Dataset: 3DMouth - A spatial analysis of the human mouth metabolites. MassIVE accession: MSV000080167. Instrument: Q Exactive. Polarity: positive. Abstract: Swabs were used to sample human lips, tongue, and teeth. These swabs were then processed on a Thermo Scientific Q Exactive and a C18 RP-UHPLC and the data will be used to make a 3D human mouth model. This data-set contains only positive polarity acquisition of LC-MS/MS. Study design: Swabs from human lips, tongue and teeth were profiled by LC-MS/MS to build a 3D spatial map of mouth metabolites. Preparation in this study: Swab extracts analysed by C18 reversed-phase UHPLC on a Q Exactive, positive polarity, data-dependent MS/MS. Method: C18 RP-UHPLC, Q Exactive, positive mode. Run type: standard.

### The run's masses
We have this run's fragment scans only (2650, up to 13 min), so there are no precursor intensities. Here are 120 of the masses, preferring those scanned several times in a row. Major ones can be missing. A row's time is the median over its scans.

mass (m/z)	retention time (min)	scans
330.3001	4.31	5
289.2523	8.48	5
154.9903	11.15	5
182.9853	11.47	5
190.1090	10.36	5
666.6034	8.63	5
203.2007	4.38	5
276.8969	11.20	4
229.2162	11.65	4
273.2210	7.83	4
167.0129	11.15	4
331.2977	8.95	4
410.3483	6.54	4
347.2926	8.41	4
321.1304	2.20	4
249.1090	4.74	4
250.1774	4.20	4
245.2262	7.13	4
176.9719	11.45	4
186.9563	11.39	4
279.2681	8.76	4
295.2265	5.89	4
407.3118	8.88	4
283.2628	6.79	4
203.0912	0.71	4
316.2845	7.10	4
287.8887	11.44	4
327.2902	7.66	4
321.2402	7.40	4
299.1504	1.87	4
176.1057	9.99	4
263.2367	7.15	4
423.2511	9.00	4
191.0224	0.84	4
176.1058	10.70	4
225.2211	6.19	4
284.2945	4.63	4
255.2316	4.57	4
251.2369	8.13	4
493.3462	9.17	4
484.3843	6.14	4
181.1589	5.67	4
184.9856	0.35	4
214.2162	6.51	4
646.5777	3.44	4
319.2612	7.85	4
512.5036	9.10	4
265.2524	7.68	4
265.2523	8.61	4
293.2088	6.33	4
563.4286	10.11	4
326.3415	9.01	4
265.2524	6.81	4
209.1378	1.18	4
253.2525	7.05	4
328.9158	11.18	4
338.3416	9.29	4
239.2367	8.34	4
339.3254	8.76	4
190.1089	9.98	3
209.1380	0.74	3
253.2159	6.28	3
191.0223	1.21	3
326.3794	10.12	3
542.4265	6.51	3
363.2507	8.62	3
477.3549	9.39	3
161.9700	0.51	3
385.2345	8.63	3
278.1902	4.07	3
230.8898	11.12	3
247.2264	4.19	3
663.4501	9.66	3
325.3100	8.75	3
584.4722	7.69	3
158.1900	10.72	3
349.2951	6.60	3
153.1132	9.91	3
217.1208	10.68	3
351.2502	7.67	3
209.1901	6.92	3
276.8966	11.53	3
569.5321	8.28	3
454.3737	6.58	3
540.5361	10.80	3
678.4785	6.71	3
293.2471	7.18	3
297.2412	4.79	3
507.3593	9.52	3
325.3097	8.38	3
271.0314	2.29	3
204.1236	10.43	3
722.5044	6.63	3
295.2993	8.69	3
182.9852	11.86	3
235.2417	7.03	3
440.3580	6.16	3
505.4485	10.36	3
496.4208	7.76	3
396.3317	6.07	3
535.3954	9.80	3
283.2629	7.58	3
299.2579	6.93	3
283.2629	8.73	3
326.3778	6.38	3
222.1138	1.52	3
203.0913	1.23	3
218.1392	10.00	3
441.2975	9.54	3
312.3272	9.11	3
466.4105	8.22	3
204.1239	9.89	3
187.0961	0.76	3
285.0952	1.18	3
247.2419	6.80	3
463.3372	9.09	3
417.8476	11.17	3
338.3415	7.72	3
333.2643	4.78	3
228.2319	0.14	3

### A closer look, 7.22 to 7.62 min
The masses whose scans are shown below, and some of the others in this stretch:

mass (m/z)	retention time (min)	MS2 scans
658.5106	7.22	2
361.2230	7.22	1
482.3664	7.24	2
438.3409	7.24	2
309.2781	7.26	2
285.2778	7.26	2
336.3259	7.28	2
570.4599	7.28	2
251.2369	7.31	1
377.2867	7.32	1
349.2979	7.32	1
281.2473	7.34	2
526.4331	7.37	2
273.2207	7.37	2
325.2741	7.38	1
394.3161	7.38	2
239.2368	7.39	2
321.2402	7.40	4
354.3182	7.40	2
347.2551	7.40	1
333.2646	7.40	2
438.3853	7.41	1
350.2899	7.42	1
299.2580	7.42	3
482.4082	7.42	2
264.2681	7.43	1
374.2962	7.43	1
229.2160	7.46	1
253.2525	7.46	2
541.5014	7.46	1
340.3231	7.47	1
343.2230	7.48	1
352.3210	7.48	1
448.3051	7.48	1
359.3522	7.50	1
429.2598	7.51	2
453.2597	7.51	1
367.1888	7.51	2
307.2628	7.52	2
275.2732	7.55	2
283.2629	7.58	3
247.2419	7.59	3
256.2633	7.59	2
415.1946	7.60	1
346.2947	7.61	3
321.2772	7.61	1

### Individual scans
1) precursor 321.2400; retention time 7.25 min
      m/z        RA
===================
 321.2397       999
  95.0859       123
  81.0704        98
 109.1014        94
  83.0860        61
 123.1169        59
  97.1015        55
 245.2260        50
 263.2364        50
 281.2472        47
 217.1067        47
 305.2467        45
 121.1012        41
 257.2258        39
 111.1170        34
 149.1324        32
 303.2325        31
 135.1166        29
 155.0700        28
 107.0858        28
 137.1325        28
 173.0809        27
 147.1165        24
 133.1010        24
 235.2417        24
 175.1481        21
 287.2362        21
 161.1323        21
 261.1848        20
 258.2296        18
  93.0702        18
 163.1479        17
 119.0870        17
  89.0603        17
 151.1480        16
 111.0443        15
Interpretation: Ion formula probably C18H34NaO3+. Estimated probability 0.68.
Assigned peaks:
- 321.2397 = C18H34NaO3+ (precursor)
- 281.2472 = C18H33O2+ (loss of HNaO)
- 263.2364 = C18H31O+
- 245.2260 = C18H29+
- 235.2417 = C17H31+ (loss of CH3NaO3)
- 175.1481 = C13H19+
- 163.1479 = C12H19+
- 161.1323 = C12H17+
- 151.1480 = C11H19+
- 149.1324 = C11H17+
- 147.1165 = C11H15+
- 137.1325 = C10H17+
- 135.1166 = C10H15+
- 133.1010 = C10H13+
- 121.1012 = C9H13+
- 111.1170 = C8H15+
- 111.0443 = C6H7O2+
- 109.1014 = C8H13+
- 107.0858 = C8H11+
- 97.1015 = C7H13+
- 95.0859 = C7H11+
- 93.0702 = C7H9+
- 83.0860 = C6H11+
- 81.0704 = C6H9+
Structure candidates for C18H34O3 [M+Na]+, most likely first:
- FA 18:1+1O, CCCCCCCCC1OC1CCCCCCCC(=O)O, p=22%
- other, p=78%

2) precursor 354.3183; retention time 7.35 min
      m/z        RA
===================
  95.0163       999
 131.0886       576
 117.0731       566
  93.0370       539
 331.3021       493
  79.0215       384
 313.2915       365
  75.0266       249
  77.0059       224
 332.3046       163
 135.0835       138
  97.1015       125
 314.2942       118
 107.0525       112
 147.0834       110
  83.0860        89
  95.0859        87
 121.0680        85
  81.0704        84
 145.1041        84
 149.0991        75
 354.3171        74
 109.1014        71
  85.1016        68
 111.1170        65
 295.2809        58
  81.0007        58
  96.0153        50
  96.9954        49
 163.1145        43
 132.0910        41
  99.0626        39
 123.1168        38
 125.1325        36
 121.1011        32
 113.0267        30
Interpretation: Small ions: 111.1170 C8H15+, 109.1014 C8H13+, 97.1015 C7H13+, 95.0859 C7H11+, 85.1016 C6H13+, 83.0860 C6H11+, 81.0704 C6H9+.

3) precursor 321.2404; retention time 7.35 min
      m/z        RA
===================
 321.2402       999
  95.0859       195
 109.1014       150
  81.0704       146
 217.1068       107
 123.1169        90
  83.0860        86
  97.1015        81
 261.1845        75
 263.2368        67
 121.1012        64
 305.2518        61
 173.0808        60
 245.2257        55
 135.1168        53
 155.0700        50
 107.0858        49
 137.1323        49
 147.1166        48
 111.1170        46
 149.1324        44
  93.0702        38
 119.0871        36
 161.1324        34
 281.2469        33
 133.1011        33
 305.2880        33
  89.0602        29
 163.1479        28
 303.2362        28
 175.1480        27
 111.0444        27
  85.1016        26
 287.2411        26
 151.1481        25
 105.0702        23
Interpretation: Ion formula probably C18H34NaO3+. A better scan would help confirm this. Estimated probability 0.74.
Assigned peaks:
- 321.2402 = C18H34NaO3+ (precursor)
- 281.2469 = C18H33O2+ (loss of HNaO)
- 263.2368 = C18H31O+
- 175.1480 = C13H19+
- 163.1479 = C12H19+
- 161.1324 = C12H17+
- 151.1481 = C11H19+
- 149.1324 = C11H17+
- 147.1166 = C11H15+
- 137.1323 = C10H17+
- 135.1168 = C10H15+
- 133.1011 = C10H13+
- 121.1012 = C9H13+
- 111.1170 = C8H15+
- 111.0444 = C6H7O2+
- 109.1014 = C8H13+
- 107.0858 = C8H11+
- 105.0702 = C8H9+
- 97.1015 = C7H13+
- 95.0859 = C7H11+
- 93.0702 = C7H9+
- 85.1016 = C6H13+
- 83.0860 = C6H11+
- 81.0704 = C6H9+

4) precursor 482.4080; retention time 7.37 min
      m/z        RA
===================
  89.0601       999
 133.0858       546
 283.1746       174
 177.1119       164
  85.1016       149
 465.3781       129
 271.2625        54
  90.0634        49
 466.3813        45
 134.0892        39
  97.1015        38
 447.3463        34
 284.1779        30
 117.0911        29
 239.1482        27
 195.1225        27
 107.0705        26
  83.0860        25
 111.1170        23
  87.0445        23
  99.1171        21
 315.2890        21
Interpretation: Small ions: 133.0858 C6H13O3+, 89.0601 C4H9O2+, 85.1016 C6H13+.

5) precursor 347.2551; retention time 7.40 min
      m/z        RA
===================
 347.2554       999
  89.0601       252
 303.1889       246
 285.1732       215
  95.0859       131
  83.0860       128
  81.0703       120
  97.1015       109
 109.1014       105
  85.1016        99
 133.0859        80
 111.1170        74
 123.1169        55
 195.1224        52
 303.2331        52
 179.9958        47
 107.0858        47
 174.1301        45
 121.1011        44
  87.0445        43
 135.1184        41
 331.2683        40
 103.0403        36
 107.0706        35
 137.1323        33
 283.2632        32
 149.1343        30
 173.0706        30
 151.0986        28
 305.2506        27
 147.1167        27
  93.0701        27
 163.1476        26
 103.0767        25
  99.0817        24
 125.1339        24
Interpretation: Composition C20H36NaO3+; not identified further. This ion alone may not settle the call. Estimated probability 0.95.
Assigned peaks:
- 347.2554 = C20H36NaO3+ (precursor)
- 283.2632 = C18H35O2+ (loss of C2HNaO)
- 163.1476 = C12H19+
- 147.1167 = C11H15+
- 137.1323 = C10H17+
- 121.1011 = C9H13+
- 111.1170 = C8H15+
- 109.1014 = C8H13+
- 107.0858 = C8H11+
- 107.0706 = C4H11O3+
- 97.1015 = C7H13+
- 95.0859 = C7H11+
- 93.0701 = C7H9+
- 87.0445 = C4H7O2+
- 85.1016 = C6H13+
- 83.0860 = C6H11+
- 81.0703 = C6H9+

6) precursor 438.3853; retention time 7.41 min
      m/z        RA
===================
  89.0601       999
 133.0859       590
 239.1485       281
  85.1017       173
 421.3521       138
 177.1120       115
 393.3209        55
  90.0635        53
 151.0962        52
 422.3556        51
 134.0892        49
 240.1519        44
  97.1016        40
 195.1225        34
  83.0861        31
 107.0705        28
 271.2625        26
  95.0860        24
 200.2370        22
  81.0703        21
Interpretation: Small ions: 133.0859 C6H13O3+, 89.0601 C4H9O2+, 85.1017 C6H13+.

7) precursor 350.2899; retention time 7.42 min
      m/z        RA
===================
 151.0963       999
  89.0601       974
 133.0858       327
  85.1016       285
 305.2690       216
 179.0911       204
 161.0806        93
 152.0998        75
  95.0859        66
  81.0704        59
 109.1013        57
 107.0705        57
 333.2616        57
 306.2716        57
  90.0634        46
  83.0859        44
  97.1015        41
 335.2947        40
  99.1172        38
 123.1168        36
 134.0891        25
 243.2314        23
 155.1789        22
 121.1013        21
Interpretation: Ion C18H40NO5+, likely [M+NH4]+ of C18H36O5; structure open. Estimated probability 0.96.
Assigned peaks:
- 305.2690 = C17H37O4+ (loss of CH3NO)
- 179.0911 = C7H15O5+
- 161.0806 = C7H13O4+
- 151.0963 = C6H15O4+
- 109.1013 = C8H13+
- 107.0705 = C4H11O3+
- 97.1015 = C7H13+
- 95.0859 = C7H11+
- 85.1016 = C6H13+
- 83.0859 = C6H11+
- 81.0704 = C6H9+
Structure candidates for C18H36O5 [M+NH4]+, most likely first:
- CCCCCCCCCCCOCCOCCOCCOC=O (in silico), p=15%
- other, p=85%

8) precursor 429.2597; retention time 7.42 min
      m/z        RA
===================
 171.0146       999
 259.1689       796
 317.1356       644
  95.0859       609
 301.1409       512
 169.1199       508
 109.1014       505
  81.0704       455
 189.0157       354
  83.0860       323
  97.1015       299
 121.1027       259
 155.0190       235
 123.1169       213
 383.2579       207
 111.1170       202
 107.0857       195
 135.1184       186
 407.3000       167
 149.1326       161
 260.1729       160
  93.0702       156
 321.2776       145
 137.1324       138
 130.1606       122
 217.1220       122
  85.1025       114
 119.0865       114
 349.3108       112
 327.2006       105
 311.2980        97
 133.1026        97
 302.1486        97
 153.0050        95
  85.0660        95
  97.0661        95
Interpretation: Small ions: 149.1326 C11H17+, 137.1324 C10H17+, 111.1170 C8H15+, 109.1014 C8H13+, 107.0857 C8H11+, 97.1015 C7H13+, 95.0859 C7H11+, 93.0702 C7H9+, 83.0860 C6H11+, 81.0704 C6H9+.

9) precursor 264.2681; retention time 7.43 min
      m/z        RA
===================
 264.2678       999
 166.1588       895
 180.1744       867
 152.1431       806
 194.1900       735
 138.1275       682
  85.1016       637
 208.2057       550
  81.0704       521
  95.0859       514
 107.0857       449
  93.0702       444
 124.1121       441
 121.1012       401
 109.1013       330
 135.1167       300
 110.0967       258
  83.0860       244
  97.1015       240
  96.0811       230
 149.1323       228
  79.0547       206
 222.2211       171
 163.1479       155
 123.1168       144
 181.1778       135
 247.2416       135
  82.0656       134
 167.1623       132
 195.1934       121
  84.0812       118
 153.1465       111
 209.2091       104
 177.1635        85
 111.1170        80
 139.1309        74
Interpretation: Composition C18H34N+; not identified further. Estimated probability 1.00.
Assigned peaks:
- 264.2678 = C18H34N+ (precursor)
- 247.2416 = C18H31+ (loss of NH3)
- 222.2211 = C15H28N+ (loss of C3H6)
- 208.2057 = C14H26N+ (loss of C4H8)
- 194.1900 = C13H24N+ (loss of C5H10)
- 180.1744 = C12H22N+ (loss of C6H12)
- 177.1635 = C13H21+ (loss of C5H13N)
- 166.1588 = C11H20N+ (loss of C7H14)
- 163.1479 = C12H19+
- 152.1431 = C10H18N+
- 149.1323 = C11H17+
- 138.1275 = C9H16N+
- 135.1167 = C10H15+
- 124.1121 = C8H14N+
- 121.1012 = C9H13+
- 111.1170 = C8H15+
- 110.0967 = C7H12N+
- 109.1013 = C8H13+
- 107.0857 = C8H11+
- 97.1015 = C7H13+
- 96.0811 = C6H10N+
- 95.0859 = C7H11+
- 93.0702 = C7H9+
- 85.1016 = C6H13+
- 84.0812 = C5H10N+
- 83.0860 = C6H11+
- 82.0656 = C5H8N+
- 81.0704 = C6H9+
- 79.0547 = C6H7+

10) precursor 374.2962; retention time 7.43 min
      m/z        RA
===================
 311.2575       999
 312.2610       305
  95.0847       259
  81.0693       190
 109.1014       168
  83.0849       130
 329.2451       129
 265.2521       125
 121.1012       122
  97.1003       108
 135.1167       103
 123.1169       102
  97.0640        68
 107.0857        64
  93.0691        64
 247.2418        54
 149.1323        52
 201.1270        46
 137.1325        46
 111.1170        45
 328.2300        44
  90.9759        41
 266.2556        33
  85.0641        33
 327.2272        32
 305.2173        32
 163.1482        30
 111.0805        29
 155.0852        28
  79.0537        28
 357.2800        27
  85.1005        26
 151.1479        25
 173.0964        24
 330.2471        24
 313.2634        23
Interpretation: Small ions: 149.1323 C11H17+, 135.1167 C10H15+, 121.1012 C9H13+, 109.1014 C8H13+, 107.0857 C8H11+.

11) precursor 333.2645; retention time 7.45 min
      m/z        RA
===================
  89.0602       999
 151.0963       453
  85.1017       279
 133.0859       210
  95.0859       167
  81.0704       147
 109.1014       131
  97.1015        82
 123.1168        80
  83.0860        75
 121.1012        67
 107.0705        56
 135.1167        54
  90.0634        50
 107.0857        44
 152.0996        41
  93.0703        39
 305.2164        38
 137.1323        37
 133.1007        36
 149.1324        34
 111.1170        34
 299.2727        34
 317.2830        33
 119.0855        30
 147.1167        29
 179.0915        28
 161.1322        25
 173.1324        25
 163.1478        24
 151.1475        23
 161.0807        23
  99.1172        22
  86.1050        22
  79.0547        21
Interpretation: Appears at about the same time as scan 7, and the two masses fit one molecule, C18H36O5, as [M+NH4]+ there and [M+H]+ here. The ion is then C18H37O5+.
Assigned peaks:
- 151.0963 = C6H15O4+
- 135.1167 = C10H15+
- 121.1012 = C9H13+
- 109.1014 = C8H13+
- 107.0857 = C8H11+
- 107.0705 = C4H11O3+
- 97.1015 = C7H13+
- 95.0859 = C7H11+
- 85.1017 = C6H13+
- 83.0860 = C6H11+
- 81.0704 = C6H9+

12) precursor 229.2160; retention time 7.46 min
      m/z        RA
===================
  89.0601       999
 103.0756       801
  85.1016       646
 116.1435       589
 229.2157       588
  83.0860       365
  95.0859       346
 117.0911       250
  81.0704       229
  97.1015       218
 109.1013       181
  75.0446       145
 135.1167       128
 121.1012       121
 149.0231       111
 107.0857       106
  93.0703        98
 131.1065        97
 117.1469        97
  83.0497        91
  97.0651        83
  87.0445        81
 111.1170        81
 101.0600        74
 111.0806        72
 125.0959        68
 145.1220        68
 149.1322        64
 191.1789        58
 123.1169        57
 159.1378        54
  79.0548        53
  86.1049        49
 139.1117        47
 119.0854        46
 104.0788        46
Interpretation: Ion C14H29O2+, likely [M+H]+ of C14H28O2; structure open. Estimated probability 0.97.
Assigned peaks:
- 229.2157 = C14H29O2+ (precursor)
- 159.1378 = C9H19O2+ (loss of C5H10)
- 149.1322 = C11H17+
- 145.1220 = C8H17O2+ (loss of C6H12)
- 131.1065 = C7H15O2+ (loss of C7H14)
- 125.0959 = C8H13O+
- 121.1012 = C9H13+
- 117.0911 = C6H13O2+
- 111.1170 = C8H15+
- 111.0806 = C7H11O+
- 109.1013 = C8H13+
- 107.0857 = C8H11+
- 103.0756 = C5H11O2+
- 101.0600 = C5H9O2+
- 97.1015 = C7H13+
- 97.0651 = C6H9O+
- 95.0859 = C7H11+
- 93.0703 = C7H9+
- 87.0445 = C4H7O2+
- 85.1016 = C6H13+
- 83.0860 = C6H11+
- 83.0497 = C5H7O+
- 81.0704 = C6H9+
- 79.0548 = C6H7+
- 75.0446 = C3H7O2+
Structure candidates for C14H28O2 [M+H]+, most likely first:
- Ethyl dodecanoate, CCCCCCCCCCCC(=O)OCC, p=8%
- Myristic acid, CCCCCCCCCCCCCC(=O)O, p=7%
- other, p=85%

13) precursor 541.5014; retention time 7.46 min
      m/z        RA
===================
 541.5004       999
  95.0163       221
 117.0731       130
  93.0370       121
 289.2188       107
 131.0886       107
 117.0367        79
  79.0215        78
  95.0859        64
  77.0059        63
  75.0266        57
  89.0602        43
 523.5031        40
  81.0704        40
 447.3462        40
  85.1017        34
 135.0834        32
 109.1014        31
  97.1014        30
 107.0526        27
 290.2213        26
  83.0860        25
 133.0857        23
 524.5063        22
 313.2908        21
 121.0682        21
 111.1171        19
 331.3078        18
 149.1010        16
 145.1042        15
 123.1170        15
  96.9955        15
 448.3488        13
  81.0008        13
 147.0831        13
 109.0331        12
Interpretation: Small ions: 111.1171 C8H15+, 109.1014 C8H13+, 97.1014 C7H13+, 95.0859 C7H11+, 89.0602 C4H9O2+, 85.1017 C6H13+, 83.0860 C6H11+, 81.0704 C6H9+.

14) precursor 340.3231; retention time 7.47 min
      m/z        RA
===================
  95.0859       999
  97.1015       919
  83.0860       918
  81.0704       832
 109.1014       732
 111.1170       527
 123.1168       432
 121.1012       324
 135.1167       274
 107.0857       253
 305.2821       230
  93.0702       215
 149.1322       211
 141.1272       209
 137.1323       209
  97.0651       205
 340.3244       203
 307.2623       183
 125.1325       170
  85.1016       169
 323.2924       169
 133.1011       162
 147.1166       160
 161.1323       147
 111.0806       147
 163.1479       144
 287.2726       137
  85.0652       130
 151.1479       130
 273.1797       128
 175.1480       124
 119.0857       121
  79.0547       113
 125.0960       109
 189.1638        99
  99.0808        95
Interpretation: Small ions: 137.1323 C10H17+, 135.1167 C10H15+, 133.1011 C10H13+, 125.1325 C9H17+, 125.0960 C8H13O+, 121.1012 C9H13+, 119.0857 C9H11+, 111.1170 C8H15+, 111.0806 C7H11O+, 109.1014 C8H13+, 107.0857 C8H11+, 99.0808 C6H11O+, 97.1015 C7H13+, 97.0651 C6H9O+, 95.0859 C7H11+, 93.0702 C7H9+, 85.1016 C6H13+, 85.0652 C5H9O+, 83.0860 C6H11+, 81.0704 C6H9+, 79.0547 C6H7+.

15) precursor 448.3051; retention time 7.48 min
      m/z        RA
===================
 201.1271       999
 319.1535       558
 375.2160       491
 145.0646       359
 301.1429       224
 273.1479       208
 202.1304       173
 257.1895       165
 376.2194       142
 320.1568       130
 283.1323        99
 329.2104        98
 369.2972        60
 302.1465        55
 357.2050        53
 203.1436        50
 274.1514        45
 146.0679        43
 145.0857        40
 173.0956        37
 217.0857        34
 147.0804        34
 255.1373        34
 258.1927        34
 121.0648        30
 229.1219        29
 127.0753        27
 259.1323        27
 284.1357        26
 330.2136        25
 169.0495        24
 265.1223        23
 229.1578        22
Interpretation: Ion C26H42NO5+, likely [M+NH4]+ of C26H38O5; structure open. A better scan would help confirm this. Estimated probability 0.72.
Assigned peaks:
- 375.2160 = C22H31O5+ (loss of C4H11N)
- 329.2104 = C21H29O3+
- 319.1535 = C18H23O5+
- 273.1479 = C17H21O3+
- 257.1895 = C18H25O+
- 203.1436 = C14H19O+
- 201.1271 = C14H17O+
- 145.0646 = C10H9O+

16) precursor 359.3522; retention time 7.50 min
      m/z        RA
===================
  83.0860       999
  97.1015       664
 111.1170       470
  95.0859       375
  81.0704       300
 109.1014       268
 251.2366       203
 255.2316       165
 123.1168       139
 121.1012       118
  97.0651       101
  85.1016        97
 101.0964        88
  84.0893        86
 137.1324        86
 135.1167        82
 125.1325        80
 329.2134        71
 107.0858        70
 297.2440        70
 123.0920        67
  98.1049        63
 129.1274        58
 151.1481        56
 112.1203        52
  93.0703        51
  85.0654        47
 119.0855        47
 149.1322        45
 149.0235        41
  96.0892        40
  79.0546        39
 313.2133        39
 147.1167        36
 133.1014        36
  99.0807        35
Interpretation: Ion C22H47O3+, likely [M+H]+ of C22H46O3; structure open. Estimated probability 0.88.
Assigned peaks:
- 151.1481 = C11H19+
- 149.1322 = C11H17+
- 137.1324 = C10H17+
- 135.1167 = C10H15+
- 129.1274 = C8H17O+
- 125.1325 = C9H17+
- 121.1012 = C9H13+
- 111.1170 = C8H15+
- 109.1014 = C8H13+
- 107.0858 = C8H11+
- 101.0964 = C6H13O+
- 97.1015 = C7H13+
- 97.0651 = C6H9O+
- 95.0859 = C7H11+
- 93.0703 = C7H9+
- 85.1016 = C6H13+
- 85.0654 = C5H9O+
- 83.0860 = C6H11+
- 81.0704 = C6H9+

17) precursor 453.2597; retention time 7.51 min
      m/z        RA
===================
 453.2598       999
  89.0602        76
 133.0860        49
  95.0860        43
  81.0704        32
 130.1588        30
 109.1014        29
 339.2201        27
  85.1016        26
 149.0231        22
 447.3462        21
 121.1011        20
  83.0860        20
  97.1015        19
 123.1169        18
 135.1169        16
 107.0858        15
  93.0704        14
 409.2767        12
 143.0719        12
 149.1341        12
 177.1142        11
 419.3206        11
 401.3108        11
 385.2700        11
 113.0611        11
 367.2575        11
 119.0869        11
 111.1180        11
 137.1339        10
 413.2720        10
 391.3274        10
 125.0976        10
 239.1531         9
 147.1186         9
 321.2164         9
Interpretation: Comes out with scan 15, and together they fit one molecule, C26H38O5, as [M+NH4]+ there and [M+Na]+ here. So this ion is probably C26H38NaO5+.
Assigned peaks:
- 453.2598 = C26H38NaO5+ (precursor)
- 149.0231 = C8H5O3+
- 135.1169 = C10H15+
- 121.1011 = C9H13+
- 109.1014 = C8H13+
- 107.0858 = C8H11+
- 97.1015 = C7H13+
- 95.0860 = C7H11+
- 93.0704 = C7H9+
- 85.1016 = C6H13+
- 83.0860 = C6H11+
- 81.0704 = C6H9+

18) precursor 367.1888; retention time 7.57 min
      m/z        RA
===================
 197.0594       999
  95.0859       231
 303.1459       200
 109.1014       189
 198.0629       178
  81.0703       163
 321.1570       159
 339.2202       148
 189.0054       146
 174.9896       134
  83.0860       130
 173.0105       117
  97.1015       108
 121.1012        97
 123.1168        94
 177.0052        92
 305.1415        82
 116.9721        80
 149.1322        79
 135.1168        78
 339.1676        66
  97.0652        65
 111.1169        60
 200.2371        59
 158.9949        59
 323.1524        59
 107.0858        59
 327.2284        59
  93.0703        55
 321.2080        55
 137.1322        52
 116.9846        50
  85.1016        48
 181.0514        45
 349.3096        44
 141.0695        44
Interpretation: Small ions: 149.1322 C11H17+, 137.1322 C10H17+, 135.1168 C10H15+, 121.1012 C9H13+, 111.1169 C8H15+, 109.1014 C8H13+, 107.0858 C8H11+, 97.1015 C7H13+, 97.0652 C6H9O+, 95.0859 C7H11+, 93.0703 C7H9+, 83.0860 C6H11+, 81.0703 C6H9+.

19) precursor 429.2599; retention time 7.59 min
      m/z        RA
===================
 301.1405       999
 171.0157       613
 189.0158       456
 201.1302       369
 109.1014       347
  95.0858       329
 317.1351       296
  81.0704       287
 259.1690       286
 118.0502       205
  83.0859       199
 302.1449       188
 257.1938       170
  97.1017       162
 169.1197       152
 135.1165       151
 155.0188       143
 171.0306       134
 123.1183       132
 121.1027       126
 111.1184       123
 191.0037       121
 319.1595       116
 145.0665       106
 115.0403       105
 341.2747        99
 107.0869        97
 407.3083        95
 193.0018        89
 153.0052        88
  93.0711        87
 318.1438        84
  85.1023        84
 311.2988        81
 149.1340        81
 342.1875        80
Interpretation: Small ions: 135.1165 C10H15+, 118.0502 C4H8NO3+, 109.1014 C8H13+, 97.1017 C7H13+, 95.0858 C7H11+, 83.0859 C6H11+, 81.0704 C6H9+.

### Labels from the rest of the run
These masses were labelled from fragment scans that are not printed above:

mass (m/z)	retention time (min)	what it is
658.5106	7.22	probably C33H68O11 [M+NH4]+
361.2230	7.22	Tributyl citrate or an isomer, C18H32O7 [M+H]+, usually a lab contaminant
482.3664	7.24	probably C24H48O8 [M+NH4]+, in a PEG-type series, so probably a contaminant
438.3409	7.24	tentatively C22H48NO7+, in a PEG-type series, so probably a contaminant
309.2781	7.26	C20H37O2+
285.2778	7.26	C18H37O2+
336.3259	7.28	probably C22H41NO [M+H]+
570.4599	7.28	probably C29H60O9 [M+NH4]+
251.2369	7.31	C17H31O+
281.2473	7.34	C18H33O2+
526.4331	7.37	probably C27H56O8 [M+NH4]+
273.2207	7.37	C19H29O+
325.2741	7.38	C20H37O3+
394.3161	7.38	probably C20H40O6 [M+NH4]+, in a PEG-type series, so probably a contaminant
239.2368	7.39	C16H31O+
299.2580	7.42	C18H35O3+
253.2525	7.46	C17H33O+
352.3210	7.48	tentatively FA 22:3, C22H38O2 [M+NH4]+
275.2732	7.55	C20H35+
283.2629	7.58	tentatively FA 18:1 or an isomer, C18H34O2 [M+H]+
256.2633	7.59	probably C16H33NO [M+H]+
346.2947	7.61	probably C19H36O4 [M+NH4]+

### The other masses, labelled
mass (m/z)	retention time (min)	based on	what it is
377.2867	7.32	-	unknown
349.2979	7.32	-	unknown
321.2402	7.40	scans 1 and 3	tentatively C18H34NaO3+
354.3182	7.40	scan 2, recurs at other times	unknown (perhaps background, or a peak's tail)
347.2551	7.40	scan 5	probably C20H36NaO3+
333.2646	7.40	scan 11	probably C18H36O5 [M+H]+
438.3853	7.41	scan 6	unknown
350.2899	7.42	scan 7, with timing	probably [M+NH4]+ of the molecule that gives 333.2646 (C18H36O5)
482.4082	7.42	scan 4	unknown
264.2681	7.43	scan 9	C18H34N+
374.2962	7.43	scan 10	unknown
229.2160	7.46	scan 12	probably C14H28O2 [M+H]+
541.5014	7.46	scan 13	unknown
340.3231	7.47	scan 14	unknown
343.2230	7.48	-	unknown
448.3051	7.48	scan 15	probably C26H38O5 [M+NH4]+
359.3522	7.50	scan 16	probably C22H46O3 [M+H]+
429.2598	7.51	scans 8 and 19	unknown
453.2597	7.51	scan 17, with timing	probably [M+Na]+ of the molecule that gives 448.3051 (C26H38O5)
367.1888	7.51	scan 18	unknown
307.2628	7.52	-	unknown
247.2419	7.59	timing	probably [M+H-2H2O]+ of the molecule that gives 283.2629 (tentatively FA 18:1 or an isomer)
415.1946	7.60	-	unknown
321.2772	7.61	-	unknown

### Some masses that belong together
- At 7.40 min, 2 masses probably come from one molecule, C18H36O5: 333.2646 [M+H]+ and 350.2899 [M+NH4]+.
- At 7.48 min, 2 masses probably come from one molecule, C26H38O5: 448.3051 [M+NH4]+ and 453.2597 [M+Na]+.
- At 7.58 min, 2 masses probably come from one molecule, tentatively FA 18:1 or an isomer (C18H34O2): 283.2629 [M+H]+ and 247.2419 [M+H-2H2O]+.